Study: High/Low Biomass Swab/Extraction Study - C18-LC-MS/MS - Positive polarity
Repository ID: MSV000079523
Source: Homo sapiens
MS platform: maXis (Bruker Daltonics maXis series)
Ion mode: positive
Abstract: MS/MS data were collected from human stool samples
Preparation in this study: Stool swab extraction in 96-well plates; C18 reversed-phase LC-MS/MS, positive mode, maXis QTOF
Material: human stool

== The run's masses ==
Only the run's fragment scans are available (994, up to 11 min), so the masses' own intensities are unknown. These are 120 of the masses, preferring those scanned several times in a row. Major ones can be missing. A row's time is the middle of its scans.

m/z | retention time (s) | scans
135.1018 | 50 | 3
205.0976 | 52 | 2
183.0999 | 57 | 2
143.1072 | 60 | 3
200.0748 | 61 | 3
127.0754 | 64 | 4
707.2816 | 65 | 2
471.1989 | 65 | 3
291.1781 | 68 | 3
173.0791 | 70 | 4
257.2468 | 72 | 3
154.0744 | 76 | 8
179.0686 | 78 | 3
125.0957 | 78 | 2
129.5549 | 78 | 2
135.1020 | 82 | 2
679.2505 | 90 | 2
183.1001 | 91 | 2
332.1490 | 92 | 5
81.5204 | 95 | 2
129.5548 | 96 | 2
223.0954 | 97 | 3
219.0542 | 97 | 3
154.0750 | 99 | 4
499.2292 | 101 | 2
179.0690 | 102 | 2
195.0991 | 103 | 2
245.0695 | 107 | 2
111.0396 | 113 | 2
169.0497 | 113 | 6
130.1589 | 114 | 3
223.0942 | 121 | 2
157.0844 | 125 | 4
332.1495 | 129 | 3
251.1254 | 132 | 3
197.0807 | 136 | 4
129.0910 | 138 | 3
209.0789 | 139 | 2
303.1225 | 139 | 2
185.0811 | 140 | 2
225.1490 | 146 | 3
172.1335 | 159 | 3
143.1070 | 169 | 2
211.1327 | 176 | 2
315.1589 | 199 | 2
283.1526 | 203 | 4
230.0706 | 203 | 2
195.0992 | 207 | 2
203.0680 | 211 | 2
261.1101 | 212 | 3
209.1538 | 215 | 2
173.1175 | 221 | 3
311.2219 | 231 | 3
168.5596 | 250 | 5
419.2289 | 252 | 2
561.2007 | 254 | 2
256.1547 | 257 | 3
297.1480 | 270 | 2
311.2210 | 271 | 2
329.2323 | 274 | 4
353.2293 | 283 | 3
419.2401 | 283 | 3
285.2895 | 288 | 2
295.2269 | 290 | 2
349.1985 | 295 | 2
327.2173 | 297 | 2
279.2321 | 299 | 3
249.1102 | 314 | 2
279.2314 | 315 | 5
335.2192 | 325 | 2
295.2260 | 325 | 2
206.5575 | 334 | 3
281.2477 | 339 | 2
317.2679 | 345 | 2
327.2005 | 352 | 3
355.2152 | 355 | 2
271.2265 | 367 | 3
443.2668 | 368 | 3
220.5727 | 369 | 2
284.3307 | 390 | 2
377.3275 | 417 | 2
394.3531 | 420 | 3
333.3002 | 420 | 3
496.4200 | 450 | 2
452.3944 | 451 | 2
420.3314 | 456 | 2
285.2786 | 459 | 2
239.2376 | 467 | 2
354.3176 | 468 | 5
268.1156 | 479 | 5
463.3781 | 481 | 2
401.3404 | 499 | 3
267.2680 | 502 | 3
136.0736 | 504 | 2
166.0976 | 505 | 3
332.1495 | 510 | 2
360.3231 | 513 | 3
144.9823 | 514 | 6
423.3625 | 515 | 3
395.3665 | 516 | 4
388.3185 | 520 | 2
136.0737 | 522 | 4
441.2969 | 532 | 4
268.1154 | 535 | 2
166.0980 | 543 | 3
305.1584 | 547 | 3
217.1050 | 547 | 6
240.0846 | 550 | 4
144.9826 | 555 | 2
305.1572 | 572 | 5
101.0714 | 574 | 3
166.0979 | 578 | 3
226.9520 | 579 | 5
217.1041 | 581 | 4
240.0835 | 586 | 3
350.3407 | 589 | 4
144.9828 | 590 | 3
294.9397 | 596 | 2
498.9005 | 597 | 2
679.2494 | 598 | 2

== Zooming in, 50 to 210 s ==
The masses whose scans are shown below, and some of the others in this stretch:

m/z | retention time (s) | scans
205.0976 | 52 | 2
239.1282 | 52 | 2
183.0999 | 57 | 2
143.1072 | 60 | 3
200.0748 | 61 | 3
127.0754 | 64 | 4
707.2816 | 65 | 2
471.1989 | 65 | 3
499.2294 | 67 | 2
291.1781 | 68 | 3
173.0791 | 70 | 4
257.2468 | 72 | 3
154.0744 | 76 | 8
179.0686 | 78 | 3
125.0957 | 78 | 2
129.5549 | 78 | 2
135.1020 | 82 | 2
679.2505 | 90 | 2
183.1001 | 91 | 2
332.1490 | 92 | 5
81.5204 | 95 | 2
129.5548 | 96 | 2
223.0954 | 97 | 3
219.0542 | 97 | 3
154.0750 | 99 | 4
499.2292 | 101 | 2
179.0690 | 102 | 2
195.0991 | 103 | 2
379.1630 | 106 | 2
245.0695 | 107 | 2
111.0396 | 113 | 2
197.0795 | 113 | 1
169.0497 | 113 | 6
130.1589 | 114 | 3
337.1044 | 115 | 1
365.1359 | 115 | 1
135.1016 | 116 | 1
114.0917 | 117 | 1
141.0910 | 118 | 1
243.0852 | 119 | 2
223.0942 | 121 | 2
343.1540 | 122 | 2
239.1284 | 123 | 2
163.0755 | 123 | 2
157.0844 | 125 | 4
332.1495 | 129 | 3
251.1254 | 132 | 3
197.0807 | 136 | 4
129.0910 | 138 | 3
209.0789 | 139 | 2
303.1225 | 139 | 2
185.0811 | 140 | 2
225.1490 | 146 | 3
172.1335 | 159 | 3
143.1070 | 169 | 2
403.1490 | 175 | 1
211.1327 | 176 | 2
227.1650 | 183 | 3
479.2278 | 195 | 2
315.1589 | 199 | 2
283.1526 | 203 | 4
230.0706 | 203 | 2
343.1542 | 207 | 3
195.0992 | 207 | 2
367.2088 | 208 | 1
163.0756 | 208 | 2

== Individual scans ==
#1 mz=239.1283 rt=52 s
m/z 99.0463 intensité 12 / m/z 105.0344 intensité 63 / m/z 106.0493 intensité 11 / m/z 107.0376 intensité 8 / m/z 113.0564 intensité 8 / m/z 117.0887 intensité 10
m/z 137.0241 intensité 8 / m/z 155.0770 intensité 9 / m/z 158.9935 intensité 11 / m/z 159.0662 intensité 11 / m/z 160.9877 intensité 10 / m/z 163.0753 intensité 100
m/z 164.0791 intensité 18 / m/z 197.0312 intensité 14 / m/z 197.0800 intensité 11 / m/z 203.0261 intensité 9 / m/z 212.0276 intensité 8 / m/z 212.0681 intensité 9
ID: Likely formula C13H18O4 ([M+H]+, ion C13H19O4+). (p = 0.91). Class: Benzene and substituted derivatives.
Assigned peaks: 197.0800 C10H13O4+ loss of C3H6 | 163.0753 C10H11O2+ loss of C3H8O2 | 159.0662 C7H11O4+ loss of C6H8 | 137.0241 C7H5O3+ | 105.0344 C7H5O+
Structure candidates for C13H18O4 [M+H]+, most likely first: 1-(2-hydroxypropoxy)propan-2-yl benzoate, CC(O)COCC(C)OC(=O)c1ccccc1: 37% | something else: 63%

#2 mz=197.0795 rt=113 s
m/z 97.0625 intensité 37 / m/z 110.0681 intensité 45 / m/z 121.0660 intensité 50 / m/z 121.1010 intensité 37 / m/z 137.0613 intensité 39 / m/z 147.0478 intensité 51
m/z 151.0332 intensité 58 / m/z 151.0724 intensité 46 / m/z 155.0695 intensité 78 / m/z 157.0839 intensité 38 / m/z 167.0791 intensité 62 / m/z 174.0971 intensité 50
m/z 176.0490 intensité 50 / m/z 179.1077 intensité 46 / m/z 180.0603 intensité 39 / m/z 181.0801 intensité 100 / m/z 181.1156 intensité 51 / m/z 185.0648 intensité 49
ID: Mass differences fit C2H2O to 155.0695. No confident formula. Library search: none.

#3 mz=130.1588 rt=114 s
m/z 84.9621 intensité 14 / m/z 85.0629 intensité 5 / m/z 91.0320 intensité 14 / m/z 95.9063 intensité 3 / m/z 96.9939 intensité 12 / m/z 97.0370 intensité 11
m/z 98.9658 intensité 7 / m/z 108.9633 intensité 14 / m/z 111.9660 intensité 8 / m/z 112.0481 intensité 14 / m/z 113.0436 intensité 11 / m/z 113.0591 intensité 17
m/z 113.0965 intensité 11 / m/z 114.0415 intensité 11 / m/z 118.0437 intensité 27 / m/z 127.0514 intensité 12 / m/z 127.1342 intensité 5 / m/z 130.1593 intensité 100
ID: Tentative composition C8H20N+. This scan alone may not settle the call. Much of the strong signal is not assigned to this ion.

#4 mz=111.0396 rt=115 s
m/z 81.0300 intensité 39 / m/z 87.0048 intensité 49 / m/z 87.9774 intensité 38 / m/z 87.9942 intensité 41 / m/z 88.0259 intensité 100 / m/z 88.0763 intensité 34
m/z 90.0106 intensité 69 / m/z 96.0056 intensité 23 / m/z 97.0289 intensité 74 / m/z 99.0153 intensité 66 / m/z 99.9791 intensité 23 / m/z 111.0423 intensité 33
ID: Mass differences fit CH2O to 81.0300. No confident formula. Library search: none.

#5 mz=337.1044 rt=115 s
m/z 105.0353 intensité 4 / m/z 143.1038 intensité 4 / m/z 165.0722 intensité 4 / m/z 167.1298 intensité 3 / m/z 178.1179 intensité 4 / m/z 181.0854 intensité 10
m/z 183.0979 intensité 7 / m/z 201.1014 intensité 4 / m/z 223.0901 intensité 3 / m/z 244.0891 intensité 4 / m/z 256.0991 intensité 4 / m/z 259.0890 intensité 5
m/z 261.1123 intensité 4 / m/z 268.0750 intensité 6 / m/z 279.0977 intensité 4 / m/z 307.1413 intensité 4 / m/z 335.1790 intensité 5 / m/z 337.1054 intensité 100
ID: Tentative composition C18H18NaO5+. Another ion of the same compound would help confirm this.

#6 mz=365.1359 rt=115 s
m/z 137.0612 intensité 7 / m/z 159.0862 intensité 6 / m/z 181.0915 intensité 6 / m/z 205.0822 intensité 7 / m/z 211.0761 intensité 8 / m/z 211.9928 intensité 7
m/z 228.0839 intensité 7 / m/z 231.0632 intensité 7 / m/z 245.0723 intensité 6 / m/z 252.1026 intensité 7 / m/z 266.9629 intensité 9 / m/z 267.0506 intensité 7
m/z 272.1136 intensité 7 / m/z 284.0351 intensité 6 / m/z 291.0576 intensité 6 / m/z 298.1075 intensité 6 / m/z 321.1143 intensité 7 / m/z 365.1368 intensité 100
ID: Tentative composition C20H22NaO5+. Another ion of the same compound would help confirm this.

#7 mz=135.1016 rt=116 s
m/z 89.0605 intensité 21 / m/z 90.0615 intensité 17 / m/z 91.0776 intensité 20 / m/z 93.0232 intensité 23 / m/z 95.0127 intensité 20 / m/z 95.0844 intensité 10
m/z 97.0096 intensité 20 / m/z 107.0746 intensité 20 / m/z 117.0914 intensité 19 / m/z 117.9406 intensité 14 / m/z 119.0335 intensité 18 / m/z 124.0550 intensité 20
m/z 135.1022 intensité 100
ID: Tentative composition C6H15O3+. Much of the strong signal is not assigned to this ion.

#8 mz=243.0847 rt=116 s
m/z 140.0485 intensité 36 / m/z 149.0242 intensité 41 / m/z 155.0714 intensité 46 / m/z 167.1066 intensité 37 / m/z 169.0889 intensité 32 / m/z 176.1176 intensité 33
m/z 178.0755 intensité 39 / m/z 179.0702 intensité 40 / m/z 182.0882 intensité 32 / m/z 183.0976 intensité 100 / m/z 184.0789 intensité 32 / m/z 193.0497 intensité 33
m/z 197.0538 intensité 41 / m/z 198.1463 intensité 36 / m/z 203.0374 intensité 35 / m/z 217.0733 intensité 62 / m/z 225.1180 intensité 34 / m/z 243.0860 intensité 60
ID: Tentative composition C11H15O6+. This scan alone may not settle the call. Much of the strong signal is not assigned to this ion.

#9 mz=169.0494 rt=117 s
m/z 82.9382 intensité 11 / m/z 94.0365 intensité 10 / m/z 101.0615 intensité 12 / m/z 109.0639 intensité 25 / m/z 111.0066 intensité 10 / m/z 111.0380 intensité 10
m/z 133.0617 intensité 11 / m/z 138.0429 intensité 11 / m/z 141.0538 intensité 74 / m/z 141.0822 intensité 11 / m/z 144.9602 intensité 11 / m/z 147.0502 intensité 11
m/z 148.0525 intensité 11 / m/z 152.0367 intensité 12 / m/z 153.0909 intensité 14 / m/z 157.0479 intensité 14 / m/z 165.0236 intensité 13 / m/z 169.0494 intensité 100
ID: Tentative composition C8H9O4+.

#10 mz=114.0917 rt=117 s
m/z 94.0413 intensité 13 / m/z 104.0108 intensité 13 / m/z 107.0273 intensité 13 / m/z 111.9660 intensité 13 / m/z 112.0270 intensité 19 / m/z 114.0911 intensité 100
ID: Tentative composition C6H12NO+.

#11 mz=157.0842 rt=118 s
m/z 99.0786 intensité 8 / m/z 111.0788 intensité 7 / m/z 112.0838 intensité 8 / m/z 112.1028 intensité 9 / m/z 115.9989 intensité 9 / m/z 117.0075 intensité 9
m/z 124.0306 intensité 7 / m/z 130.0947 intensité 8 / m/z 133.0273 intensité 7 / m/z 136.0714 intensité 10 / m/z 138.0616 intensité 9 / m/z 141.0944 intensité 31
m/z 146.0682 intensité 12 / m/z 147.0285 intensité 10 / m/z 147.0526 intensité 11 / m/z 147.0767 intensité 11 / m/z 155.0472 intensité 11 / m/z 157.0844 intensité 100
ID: Tentative composition C6H14NaO3+. Another ion of the same compound would help confirm this.

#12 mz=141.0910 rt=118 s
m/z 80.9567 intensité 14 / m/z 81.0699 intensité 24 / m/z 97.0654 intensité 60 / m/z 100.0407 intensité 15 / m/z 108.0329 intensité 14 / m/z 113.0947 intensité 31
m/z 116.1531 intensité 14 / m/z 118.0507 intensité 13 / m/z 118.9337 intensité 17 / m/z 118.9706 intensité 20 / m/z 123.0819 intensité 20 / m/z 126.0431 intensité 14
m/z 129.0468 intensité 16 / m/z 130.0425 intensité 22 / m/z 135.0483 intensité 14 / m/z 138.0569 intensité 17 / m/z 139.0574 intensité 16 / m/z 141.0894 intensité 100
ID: Mass differences fit C2H4O2 to 81.0699. Fragments with one fitting formula: 123.0819 C8H11O+, 81.0699 C6H9+. No confident formula. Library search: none.

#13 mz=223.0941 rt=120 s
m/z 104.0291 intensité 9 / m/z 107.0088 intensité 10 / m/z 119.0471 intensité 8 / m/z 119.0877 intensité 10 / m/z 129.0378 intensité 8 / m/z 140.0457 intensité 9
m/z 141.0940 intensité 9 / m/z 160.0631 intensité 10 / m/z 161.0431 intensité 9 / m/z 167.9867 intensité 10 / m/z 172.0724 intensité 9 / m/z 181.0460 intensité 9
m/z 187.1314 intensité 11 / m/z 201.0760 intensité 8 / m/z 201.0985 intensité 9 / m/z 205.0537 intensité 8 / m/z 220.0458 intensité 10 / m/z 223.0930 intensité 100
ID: Tentative composition C10H16NaO4+. Another ion of the same compound would help confirm this.

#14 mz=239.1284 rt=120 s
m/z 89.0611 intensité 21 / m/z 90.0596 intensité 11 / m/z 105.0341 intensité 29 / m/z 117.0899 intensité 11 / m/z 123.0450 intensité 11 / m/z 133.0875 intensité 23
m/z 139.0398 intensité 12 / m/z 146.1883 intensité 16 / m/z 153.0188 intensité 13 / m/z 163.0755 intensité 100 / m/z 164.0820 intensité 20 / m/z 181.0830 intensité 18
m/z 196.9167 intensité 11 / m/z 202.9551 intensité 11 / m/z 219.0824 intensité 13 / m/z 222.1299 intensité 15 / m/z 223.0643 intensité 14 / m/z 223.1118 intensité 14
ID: Tentative composition C13H19O4+. (p = 0.81).
Assigned peaks: 163.0755 C10H11O2+ loss of C3H8O2 | 153.0188 C7H5O4+ loss of C6H14 | 139.0398 C7H7O3+ | 133.0875 C6H13O3+ | 123.0450 C7H7O2+ | 117.0899 C6H13O2+ | 105.0341 C7H5O+ | 89.0611 C4H9O2+
Structure candidates for C13H18O4 [M+H]+, most likely first: 1-(2-hydroxypropoxy)propan-2-yl benzoate, CC(O)COCC(C)OC(=O)c1ccccc1: 29% | 1-(1-hydroxypropan-2-yloxy)propan-2-yl benzoate, CC(CO)OCC(C)OC(=O)c1ccccc1: 5% | something else: 66%

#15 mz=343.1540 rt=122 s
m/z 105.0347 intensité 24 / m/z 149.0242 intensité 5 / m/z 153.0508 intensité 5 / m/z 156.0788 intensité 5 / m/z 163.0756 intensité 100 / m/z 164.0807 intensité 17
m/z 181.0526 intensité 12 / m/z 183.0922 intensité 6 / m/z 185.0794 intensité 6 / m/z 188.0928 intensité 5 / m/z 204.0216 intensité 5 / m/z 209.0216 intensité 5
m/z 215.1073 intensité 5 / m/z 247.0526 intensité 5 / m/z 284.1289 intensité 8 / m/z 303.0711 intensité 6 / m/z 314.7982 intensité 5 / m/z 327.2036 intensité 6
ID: Tentatively Di(propylene glycol) dibenzoate, CC(COCC(C)OC(=O)c1ccccc1)OC(=O)c1ccccc1 (C20H22O5, [M+H]+). (p = 0.54).
Assigned peaks: 215.1073 C14H15O2+ | 185.0794 C9H13O4+ | 163.0756 C10H11O2+ | 149.0242 C8H5O3+ | 105.0347 C7H5O+
Structure candidates for C20H22O5 [M+H]+, most likely first: Di(propylene glycol) dibenzoate, CC(COCC(C)OC(=O)c1ccccc1)OC(=O)c1ccccc1: 54% | 2-(2-benzoyloxypropoxy)propyl benzoate, CC(COC(=O)c1ccccc1)OCC(C)OC(=O)c1ccccc1: 10% | 3-(3-benzoyloxypropoxy)propyl benzoate, O=C(OCCCOCCCOC(=O)c1ccccc1)c1ccccc1: 6% | something else: 30%

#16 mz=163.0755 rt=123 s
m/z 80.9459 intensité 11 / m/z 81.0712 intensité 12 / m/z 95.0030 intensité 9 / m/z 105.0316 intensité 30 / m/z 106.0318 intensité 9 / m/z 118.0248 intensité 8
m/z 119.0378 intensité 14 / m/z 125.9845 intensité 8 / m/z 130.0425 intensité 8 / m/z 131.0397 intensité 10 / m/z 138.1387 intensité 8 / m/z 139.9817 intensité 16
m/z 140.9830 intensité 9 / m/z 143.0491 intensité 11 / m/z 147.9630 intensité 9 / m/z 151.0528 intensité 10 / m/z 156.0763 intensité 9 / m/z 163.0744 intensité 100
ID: Tentative composition C10H11O2+. This scan alone may not settle the call.

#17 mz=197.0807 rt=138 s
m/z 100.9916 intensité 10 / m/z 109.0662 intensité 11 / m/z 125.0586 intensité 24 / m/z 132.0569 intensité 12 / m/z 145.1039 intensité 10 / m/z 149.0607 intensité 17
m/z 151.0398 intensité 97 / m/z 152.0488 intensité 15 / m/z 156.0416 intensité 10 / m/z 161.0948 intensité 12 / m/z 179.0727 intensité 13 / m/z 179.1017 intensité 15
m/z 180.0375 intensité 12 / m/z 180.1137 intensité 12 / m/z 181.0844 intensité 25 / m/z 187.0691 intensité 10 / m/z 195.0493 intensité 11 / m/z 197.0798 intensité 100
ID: Composition C10H13O4+; not identified further. (p = 0.95).
Assigned peaks: 197.0798 C10H13O4+ (precursor) | 151.0398 C8H7O3+ loss of C2H6O | 149.0607 C9H9O2+ loss of CH4O2 | 125.0586 C7H9O2+ loss of C3H4O2 | 109.0662 C7H9O+ loss of C3H4O3

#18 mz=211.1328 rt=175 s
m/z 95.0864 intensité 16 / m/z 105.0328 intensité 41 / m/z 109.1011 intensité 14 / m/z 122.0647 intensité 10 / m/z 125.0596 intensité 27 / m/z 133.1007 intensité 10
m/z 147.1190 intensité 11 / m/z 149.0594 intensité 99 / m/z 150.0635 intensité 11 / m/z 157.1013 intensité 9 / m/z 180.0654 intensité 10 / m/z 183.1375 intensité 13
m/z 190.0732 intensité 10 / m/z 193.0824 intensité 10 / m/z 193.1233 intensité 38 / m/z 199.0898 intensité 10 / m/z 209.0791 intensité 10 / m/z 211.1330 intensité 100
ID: Composition C12H19O3+; not identified further. (p = 0.96).
Assigned peaks: 211.1330 C12H19O3+ (precursor) | 193.1233 C12H17O2+ loss of H2O | 183.1375 C11H19O2+ loss of CO | 157.1013 C12H13+ loss of 3 H2O | 149.0594 C9H9O2+ | 133.1007 C10H13+ loss of C2H6O3 | 125.0596 C7H9O2+ loss of C5H10O | 109.1011 C8H13+ | 105.0328 C7H5O+ | 95.0864 C7H11+

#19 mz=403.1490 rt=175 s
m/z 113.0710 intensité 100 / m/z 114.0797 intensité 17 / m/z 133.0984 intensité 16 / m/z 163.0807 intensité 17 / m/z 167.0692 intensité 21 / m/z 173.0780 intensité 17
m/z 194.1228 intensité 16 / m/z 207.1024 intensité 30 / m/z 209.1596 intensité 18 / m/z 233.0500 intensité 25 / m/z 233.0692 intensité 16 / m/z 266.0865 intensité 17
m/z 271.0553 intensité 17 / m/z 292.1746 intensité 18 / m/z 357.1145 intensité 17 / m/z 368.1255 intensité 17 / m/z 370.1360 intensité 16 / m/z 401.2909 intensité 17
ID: Fragments with one fitting formula: 113.0710 C5H9N2O+. No confident formula. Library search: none.

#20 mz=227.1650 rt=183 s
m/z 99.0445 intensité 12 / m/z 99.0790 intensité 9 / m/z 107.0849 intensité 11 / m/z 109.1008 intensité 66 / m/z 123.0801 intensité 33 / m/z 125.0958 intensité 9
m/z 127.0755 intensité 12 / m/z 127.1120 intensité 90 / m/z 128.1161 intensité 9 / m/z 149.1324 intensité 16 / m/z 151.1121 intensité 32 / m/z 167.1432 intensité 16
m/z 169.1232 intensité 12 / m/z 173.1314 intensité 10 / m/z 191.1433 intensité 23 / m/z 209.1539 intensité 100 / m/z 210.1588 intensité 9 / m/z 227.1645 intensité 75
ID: Likely formula C13H22O3 ([M+H]+, ion C13H23O3+). (p = 0.90).
Assigned peaks: 227.1645 C13H23O3+ (precursor) | 209.1539 C13H21O2+ loss of H2O | 191.1433 C13H19O+ loss of 2 H2O | 173.1314 C13H17+ loss of 3 H2O | 169.1232 C10H17O2+ loss of C3H6O | 167.1432 C11H19O+ loss of C2H4O2 | 151.1121 C10H15O+ loss of C3H8O2 | 149.1324 C11H17+ loss of C2H6O3 | 127.1120 C8H15O+ | 127.0755 C7H11O2+ | 125.0958 C8H13O+ | 123.0801 C8H11O+ | 109.1008 C8H13+ | 107.0849 C8H11+ | 99.0790 C6H11O+ | 99.0445 C5H7O2+
Structure candidates for C13H22O3 [M+H]+, most likely first: 6,6-dimethyl-2,5,10-undecanetrione, CC(=O)CCCC(C)(C)C(=O)CCC(C)=O: 19% | something else: 81%

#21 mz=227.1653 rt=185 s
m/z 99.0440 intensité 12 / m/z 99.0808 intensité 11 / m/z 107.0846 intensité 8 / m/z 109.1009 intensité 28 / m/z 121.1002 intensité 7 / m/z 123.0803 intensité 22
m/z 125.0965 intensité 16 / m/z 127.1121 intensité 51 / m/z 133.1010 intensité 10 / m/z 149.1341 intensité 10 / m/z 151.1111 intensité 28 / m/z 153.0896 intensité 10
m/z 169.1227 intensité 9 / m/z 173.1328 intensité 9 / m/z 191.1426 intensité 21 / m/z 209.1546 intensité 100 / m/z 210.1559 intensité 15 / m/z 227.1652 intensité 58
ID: Composition C13H23O3+; not identified further. (p = 1.00).
Assigned peaks: 227.1652 C13H23O3+ (precursor) | 209.1546 C13H21O2+ loss of H2O | 191.1426 C13H19O+ loss of 2 H2O | 173.1328 C13H17+ loss of 3 H2O | 169.1227 C10H17O2+ loss of C3H6O | 151.1111 C10H15O+ loss of C3H8O2 | 149.1341 C11H17+ loss of C2H6O3 | 133.1010 C10H13+ | 127.1121 C8H15O+ | 125.0965 C8H13O+ | 123.0803 C8H11O+ | 121.1002 C9H13+ | 109.1009 C8H13+ | 107.0846 C8H11+ | 99.0808 C6H11O+ | 99.0440 C5H7O2+

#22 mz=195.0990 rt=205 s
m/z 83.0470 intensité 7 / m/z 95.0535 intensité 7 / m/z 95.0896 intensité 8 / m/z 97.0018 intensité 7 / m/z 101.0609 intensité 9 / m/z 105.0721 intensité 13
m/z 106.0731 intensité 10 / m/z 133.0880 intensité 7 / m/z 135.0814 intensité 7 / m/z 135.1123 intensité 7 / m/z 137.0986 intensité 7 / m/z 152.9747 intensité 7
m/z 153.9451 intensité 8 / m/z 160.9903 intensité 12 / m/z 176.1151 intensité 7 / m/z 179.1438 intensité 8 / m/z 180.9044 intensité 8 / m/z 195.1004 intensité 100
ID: Composition C9H16NaO3+; not identified further. Another ion of the same compound would help confirm this.

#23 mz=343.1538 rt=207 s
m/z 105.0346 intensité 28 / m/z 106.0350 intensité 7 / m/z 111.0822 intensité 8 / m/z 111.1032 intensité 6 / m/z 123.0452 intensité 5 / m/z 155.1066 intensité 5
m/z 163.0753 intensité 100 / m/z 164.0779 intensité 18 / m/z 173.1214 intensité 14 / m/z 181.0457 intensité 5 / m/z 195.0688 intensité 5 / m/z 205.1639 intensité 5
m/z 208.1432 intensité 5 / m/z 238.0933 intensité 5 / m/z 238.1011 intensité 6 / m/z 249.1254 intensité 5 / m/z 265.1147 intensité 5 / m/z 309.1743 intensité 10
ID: Likely Di(propylene glycol) dibenzoate, CC(COCC(C)OC(=O)c1ccccc1)OC(=O)c1ccccc1 or a close isomer (C20H22O5, [M+H]+). (p = 0.74).
Assigned peaks: 249.1254 C18H17O+ loss of C2H6O4 | 163.0753 C10H11O2+ | 155.1066 C9H15O2+ | 123.0452 C7H7O2+ | 105.0346 C7H5O+
Structure candidates for C20H22O5 [M+H]+, most likely first: Di(propylene glycol) dibenzoate, CC(COCC(C)OC(=O)c1ccccc1)OC(=O)c1ccccc1: 45% | 2-(2-benzoyloxypropoxy)propyl benzoate, CC(COC(=O)c1ccccc1)OCC(C)OC(=O)c1ccccc1: 6% | 3-(3-benzoyloxypropoxy)propyl benzoate, O=C(OCCCOCCCOC(=O)c1ccccc1)c1ccccc1: 5% | something else: 44%

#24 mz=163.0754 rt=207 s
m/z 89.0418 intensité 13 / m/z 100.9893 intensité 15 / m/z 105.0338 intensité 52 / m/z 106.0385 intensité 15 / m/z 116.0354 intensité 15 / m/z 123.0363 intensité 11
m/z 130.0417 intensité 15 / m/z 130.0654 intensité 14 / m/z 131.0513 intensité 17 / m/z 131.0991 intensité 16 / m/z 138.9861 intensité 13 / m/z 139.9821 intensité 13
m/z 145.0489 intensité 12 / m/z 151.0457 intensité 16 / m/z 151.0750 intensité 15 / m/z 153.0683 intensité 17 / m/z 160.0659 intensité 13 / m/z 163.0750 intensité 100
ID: Tentative composition C10H11O2+. Possibly formed in the source.

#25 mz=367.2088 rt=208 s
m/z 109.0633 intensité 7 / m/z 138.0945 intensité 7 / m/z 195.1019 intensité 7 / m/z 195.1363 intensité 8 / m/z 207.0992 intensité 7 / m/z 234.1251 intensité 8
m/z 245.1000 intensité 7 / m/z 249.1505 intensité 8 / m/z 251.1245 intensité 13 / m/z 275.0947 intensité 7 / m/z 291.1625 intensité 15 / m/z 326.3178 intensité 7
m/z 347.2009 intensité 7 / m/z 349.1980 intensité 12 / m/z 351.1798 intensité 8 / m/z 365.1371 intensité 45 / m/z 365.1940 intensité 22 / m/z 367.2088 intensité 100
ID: Mass differences fit H2O to 349.1980, HF to 347.2009. No confident formula. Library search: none.

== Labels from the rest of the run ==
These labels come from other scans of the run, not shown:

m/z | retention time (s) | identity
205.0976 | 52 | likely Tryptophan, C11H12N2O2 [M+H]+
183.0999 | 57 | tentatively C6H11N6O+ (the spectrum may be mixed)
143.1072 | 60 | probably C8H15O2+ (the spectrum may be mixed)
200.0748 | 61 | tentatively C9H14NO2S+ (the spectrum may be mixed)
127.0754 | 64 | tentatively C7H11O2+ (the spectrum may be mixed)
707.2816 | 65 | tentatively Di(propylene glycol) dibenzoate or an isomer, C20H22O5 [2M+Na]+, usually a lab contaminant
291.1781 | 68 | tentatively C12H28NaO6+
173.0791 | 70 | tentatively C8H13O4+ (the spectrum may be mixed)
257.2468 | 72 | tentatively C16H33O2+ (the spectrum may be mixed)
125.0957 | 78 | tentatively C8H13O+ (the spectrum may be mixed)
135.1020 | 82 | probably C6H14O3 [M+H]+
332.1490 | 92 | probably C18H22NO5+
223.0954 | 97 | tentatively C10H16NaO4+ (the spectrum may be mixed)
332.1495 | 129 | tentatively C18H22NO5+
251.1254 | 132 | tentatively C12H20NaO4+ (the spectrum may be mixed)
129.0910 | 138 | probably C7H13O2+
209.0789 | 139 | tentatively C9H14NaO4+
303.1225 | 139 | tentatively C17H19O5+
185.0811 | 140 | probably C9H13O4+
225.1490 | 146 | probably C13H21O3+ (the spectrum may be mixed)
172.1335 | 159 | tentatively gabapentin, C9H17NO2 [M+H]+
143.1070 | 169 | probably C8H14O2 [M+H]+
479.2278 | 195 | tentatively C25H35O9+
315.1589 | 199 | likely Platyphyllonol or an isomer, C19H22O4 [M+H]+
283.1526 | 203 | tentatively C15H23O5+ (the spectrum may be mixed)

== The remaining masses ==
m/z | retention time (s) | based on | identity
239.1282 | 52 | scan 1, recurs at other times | probably C13H18O4 [M+H]+ (perhaps background, or a peak's tail)
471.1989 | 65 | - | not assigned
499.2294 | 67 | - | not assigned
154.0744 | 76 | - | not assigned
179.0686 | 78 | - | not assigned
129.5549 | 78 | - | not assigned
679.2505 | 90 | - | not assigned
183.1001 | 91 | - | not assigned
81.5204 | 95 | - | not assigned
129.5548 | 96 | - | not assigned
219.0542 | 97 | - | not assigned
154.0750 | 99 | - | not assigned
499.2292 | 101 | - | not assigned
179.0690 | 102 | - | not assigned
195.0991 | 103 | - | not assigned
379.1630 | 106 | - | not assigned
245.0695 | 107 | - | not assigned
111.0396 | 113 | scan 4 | not assigned
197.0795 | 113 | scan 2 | not assigned
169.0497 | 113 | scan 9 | tentatively C8H9O4+
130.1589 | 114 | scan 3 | tentatively C8H20N+ (the spectrum may be mixed)
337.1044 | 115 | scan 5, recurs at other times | tentatively C18H18NaO5+ (perhaps background, or a peak's tail)
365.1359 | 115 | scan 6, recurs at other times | tentatively C20H22NaO5+ (perhaps background, or a peak's tail)
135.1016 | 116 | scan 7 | tentatively C6H15O3+ (the spectrum may be mixed)
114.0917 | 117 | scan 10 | tentatively C6H12NO+
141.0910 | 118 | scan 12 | not assigned
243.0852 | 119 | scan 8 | tentatively C11H15O6+ (the spectrum may be mixed)
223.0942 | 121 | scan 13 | tentatively C10H16NaO4+
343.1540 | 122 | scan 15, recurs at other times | tentatively Di(propylene glycol) dibenzoate, C20H22O5 [M+H]+, usually a lab contaminant (perhaps background, or a peak's tail)
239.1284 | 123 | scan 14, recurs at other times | tentatively C13H19O4+ (perhaps background, or a peak's tail)
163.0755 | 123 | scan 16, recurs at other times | tentatively C10H11O2+ (perhaps background, or a peak's tail)
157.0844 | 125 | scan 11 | tentatively C6H14NaO3+
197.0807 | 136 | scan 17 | C10H13O4+
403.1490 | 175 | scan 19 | not assigned
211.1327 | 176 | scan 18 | C12H19O3+
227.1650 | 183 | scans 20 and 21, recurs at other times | probably C13H22O3 [M+H]+ (perhaps background, or a peak's tail)
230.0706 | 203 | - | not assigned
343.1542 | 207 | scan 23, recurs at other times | likely Di(propylene glycol) dibenzoate or an isomer, C20H22O5 [M+H]+, usually a lab contaminant (perhaps background, or a peak's tail)
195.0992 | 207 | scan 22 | probably C9H16NaO3+
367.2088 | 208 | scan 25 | not assigned
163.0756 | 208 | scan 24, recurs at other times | tentatively C10H11O2+ (perhaps background, or a peak's tail)